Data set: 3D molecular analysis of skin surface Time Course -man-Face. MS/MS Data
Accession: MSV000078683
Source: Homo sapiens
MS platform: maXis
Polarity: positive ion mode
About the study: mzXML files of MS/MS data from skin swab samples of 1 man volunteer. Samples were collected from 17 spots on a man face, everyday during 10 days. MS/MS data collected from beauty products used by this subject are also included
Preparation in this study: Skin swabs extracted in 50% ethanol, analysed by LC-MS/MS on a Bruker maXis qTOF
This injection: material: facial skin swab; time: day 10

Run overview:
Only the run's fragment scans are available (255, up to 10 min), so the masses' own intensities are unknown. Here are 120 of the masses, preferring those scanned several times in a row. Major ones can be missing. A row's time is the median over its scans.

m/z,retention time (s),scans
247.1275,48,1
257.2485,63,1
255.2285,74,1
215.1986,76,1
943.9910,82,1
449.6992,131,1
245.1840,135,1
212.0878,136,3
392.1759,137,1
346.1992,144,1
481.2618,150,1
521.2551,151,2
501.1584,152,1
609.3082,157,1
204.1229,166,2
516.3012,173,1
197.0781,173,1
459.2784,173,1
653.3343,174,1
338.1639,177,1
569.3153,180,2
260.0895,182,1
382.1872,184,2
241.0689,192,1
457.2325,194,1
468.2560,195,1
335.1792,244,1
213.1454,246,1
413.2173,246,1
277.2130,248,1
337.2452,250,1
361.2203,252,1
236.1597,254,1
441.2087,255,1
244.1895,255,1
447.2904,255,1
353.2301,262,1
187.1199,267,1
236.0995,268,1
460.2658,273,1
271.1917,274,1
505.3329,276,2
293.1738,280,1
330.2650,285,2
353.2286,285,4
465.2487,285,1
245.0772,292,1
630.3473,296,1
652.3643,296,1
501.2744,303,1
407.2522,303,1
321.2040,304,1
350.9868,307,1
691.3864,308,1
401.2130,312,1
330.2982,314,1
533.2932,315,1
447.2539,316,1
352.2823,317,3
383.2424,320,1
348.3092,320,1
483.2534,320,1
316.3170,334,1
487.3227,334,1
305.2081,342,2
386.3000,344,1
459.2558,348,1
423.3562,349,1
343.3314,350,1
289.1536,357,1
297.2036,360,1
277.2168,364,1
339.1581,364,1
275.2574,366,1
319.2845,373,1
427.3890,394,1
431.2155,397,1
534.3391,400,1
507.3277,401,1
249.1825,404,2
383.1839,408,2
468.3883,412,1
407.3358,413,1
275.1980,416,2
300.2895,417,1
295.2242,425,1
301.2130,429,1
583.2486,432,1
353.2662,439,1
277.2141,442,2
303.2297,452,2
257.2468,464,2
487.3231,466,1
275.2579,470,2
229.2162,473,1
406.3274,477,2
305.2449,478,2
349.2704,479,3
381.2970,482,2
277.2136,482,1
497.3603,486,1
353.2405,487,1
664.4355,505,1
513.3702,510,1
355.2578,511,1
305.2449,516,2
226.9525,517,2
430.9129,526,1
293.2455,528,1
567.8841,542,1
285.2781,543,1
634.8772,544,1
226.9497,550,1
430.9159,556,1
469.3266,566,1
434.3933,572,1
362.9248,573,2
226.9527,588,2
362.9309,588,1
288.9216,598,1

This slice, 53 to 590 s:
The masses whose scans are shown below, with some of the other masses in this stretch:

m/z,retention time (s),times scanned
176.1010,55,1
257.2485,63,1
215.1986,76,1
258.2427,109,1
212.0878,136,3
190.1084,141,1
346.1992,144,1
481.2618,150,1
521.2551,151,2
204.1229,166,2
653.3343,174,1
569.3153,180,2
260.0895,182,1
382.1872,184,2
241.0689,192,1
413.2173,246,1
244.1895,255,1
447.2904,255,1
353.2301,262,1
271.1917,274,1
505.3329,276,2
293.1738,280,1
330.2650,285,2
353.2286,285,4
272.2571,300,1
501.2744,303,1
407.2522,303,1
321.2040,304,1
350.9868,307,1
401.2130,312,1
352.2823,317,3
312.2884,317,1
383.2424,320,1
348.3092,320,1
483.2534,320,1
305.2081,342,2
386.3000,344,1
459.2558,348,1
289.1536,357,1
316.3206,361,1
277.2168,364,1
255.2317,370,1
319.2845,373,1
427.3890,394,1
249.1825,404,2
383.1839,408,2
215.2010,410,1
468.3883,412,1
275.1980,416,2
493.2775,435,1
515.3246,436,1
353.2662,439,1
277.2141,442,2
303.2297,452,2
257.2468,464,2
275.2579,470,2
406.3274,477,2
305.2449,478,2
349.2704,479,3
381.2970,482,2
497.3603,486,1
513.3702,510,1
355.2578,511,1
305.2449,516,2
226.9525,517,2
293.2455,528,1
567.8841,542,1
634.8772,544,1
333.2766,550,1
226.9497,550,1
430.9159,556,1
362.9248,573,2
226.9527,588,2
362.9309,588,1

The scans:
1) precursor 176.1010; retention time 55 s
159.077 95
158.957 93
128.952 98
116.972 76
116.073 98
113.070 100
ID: [M+H]+ of C6H13N3O3; best candidate, uncertain: Citrulline, NC(=O)NCCCC(N)C(=O)O.

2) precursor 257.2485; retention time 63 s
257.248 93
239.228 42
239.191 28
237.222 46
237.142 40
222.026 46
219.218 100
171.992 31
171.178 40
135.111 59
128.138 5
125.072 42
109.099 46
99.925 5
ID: Best ion formula, uncertain: C16H33O2+. A better scan would help confirm this. Much of the strong signal is not assigned to this ion.

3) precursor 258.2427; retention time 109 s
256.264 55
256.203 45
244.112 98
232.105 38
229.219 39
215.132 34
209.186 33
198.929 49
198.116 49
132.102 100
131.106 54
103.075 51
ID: Best ion formula, uncertain: C15H32NO2+. Much of the strong signal is not assigned to this ion.

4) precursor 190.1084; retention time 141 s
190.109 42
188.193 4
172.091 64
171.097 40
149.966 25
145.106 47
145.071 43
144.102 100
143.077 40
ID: Best ion formula, uncertain: C8H16NO4+. A better scan would help confirm this. Much of the strong signal is not assigned to this ion.

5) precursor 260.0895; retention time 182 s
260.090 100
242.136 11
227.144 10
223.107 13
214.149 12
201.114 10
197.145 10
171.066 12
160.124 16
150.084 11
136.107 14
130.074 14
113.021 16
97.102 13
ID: Best ion formula, uncertain: C12H15NNaO4+. This ion alone may not settle the call.

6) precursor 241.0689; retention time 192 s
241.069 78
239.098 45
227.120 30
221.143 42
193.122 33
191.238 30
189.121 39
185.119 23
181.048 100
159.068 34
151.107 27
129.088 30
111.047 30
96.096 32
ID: [M+Na]+ of C9H14O6; best candidate, uncertain: triacetin, CC(=O)OCC(COC(C)=O)OC(C)=O. Much of the strong signal is not assigned to this ion.

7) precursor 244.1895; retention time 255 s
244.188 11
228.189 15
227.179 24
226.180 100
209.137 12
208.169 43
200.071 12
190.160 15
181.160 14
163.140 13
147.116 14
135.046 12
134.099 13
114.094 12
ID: Best ion formula, uncertain: C13H26NO3+. (p = 0.80).
Peak assignments:
  226.180 C13H24NO2+ (loss of H2O)
  208.169 C13H22NO+ (loss of 2 H2O)
  190.160 C13H20N+ (loss of 3 H2O)
  181.160 C12H21O+ (loss of CH5NO2)
  147.116 C11H15+

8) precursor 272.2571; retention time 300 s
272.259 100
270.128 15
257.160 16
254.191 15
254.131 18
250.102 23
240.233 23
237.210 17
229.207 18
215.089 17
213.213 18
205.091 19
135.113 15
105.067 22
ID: Best ion formula, uncertain: C16H34NO2+. A better scan would help confirm this.

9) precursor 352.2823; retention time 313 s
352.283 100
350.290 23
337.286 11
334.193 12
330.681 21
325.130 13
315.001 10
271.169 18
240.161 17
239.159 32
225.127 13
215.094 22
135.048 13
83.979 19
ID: Best ion formula, uncertain: C19H39NNaO3+. This ion alone may not settle the call. Much of the strong signal is not assigned to this ion.

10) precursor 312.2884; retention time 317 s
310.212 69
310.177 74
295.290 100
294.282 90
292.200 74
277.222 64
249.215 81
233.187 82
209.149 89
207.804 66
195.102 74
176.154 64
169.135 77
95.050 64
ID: Best ion formula, uncertain: C19H38NO2+. A better scan would help confirm this. Much of the strong signal is not assigned to this ion.

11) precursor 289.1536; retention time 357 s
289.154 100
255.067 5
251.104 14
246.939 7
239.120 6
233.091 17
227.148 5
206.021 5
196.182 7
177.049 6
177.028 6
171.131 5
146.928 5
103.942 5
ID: Best ion formula, uncertain: C12H27NaO4P+. A better scan would help confirm this.

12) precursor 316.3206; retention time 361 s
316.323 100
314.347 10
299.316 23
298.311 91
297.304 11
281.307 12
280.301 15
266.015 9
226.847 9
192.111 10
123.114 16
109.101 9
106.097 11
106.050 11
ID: Best ion formula, uncertain: C19H42NO2+. (p = 0.78).
Peak assignments:
  316.323 C19H42NO2+ (precursor)
  298.311 C19H40NO+ (loss of H2O)
  280.301 C19H38N+ (loss of 2 H2O)
  109.101 C8H13+

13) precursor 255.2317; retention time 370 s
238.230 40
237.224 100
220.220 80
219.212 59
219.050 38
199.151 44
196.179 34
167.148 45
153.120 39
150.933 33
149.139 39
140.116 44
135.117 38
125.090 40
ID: Best ion formula, uncertain: C16H31O2+. Much of the strong signal is not assigned to this ion.

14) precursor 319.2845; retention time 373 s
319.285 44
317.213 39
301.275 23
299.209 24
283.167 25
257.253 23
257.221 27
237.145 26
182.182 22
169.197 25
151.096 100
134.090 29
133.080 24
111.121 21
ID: Best ion formula, uncertain: C18H39O4+. Much of the strong signal is not assigned to this ion.

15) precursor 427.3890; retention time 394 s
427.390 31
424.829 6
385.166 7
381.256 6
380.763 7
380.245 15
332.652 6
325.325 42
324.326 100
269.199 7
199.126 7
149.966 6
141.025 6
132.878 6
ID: Best ion formula, uncertain: C25H51N2O3+. (p = 0.82).
Peak assignments:
  427.390 C25H51N2O3+ (precursor)
  325.325 C20H41N2O+ (loss of C5H10O2)
  324.326 C21H42NO+ (loss of C4H9NO2)
Possible structures for C25H50N2O3 [M+H]+ (probability):
  carboxymethyl-dimethyl-[3-(octadecanoylamino)propyl]azanium, CCCCCCCCCCCCCCCCCC(=O)NCCC[N+](C)(C)CC(=O)[O-]: 48%
  CC(C)CCCCCCCCCCCCCCC(=O)NCCC[N+](C)(C)CC(=O)[O-]: 13%
  other: 39%

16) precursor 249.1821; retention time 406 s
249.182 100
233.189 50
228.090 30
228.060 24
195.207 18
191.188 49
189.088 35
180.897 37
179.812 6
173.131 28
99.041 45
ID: The ion is C14H26NaO2+. This ion alone may not settle the call.

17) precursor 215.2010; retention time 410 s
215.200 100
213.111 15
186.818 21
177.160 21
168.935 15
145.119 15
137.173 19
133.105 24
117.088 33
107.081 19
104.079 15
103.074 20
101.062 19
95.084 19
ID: Best ion formula, uncertain: C13H27O2+. A better scan would help confirm this. Much of the strong signal is not assigned to this ion.

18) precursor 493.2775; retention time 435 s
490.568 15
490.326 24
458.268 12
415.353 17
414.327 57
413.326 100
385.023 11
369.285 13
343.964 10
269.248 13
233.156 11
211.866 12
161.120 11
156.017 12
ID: Best ion formula, uncertain: C22H46NaO8S+. A better scan would help confirm this. Much of the strong signal is not assigned to this ion.

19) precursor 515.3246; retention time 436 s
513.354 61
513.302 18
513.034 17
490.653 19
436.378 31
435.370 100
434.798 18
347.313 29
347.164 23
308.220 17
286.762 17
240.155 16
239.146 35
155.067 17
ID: The ion is C24H51O9S+. A better scan would help confirm this.

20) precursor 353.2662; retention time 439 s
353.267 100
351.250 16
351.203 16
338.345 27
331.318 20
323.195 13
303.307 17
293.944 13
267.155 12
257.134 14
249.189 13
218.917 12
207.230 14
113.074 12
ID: The ion is C19H38NaO4+. This ion alone may not settle the call. Much of the strong signal is not assigned to this ion.

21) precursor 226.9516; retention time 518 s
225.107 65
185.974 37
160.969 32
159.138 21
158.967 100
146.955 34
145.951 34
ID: Likely salt cluster ion. (p = 0.65)

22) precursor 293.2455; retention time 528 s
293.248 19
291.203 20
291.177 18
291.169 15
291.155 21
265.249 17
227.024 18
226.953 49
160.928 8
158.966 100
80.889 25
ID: Best ion formula, uncertain: C17H34NaO2+. This ion alone may not settle the call. Much of the strong signal is not assigned to this ion.

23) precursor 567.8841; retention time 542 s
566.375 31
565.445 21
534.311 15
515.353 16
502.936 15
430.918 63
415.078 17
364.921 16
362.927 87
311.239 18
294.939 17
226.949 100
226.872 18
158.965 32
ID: Likely inorganic or metal-containing ion. (p = 0.65)

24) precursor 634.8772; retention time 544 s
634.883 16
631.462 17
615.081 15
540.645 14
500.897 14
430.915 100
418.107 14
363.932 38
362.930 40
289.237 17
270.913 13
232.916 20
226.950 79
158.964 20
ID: Likely salt cluster ion. (p = 0.65)

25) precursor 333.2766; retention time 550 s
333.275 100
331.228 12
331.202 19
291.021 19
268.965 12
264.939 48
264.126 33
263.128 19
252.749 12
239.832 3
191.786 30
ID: Best ion formula, uncertain: C20H38NaO2+. This ion alone may not settle the call. Much of the strong signal is not assigned to this ion.

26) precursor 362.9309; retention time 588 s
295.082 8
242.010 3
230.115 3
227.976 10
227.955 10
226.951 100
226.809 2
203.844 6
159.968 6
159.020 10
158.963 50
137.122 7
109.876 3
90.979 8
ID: Likely inorganic or metal-containing ion. (p = 0.80)

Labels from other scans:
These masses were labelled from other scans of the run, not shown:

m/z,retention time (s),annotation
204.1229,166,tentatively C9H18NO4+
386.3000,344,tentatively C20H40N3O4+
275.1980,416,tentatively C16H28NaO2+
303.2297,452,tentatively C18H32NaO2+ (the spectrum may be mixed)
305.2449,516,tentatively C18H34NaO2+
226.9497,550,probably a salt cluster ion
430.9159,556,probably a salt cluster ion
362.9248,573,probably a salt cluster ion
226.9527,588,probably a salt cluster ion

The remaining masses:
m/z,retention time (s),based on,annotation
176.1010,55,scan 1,"tentatively Citrulline, C6H13N3O3 [M+H]+"
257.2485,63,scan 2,tentatively C16H33O2+ (the spectrum may be mixed)
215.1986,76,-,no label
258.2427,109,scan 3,tentatively C15H32NO2+ (the spectrum may be mixed)
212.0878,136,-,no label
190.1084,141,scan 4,tentatively C8H16NO4+ (the spectrum may be mixed)
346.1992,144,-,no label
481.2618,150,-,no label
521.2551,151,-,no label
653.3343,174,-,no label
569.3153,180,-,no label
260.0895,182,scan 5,tentatively C12H15NNaO4+
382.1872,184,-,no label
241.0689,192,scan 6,"tentatively triacetin, C9H14O6 [M+Na]+ (the spectrum may be mixed)"
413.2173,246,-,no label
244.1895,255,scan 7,tentatively C13H26NO3+
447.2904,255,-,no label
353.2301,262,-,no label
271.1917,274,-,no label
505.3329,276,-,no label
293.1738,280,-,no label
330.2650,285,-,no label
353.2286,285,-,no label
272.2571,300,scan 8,tentatively C16H34NO2+
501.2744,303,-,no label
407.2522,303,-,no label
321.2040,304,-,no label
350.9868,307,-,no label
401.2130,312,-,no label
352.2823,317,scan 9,tentatively C19H39NNaO3+ (the spectrum may be mixed)
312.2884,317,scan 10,tentatively C19H38NO2+ (the spectrum may be mixed)
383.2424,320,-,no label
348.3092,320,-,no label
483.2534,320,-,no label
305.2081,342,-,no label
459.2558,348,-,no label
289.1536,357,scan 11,tentatively C12H27NaO4P+
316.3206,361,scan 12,tentatively C19H42NO2+
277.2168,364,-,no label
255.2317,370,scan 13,tentatively C16H31O2+ (the spectrum may be mixed)
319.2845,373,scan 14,tentatively C18H39O4+ (the spectrum may be mixed)
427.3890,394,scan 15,tentatively C25H51N2O3+
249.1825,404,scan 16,probably C14H26NaO2+
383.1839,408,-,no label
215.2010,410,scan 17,tentatively C13H27O2+ (the spectrum may be mixed)
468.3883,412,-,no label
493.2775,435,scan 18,tentatively C22H46NaO8S+ (the spectrum may be mixed)
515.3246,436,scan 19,probably C24H51O9S+
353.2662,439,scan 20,probably C19H38NaO4+ (the spectrum may be mixed)
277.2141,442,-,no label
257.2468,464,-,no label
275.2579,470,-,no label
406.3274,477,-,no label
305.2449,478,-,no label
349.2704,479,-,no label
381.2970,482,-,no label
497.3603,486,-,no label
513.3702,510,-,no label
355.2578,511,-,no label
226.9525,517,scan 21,probably a salt cluster ion
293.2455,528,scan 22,tentatively C17H34NaO2+ (the spectrum may be mixed)
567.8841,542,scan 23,probably an inorganic or metal-containing ion
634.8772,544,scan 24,probably a salt cluster ion
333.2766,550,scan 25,tentatively C20H38NaO2+ (the spectrum may be mixed)
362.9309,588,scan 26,probably an inorganic or metal-containing ion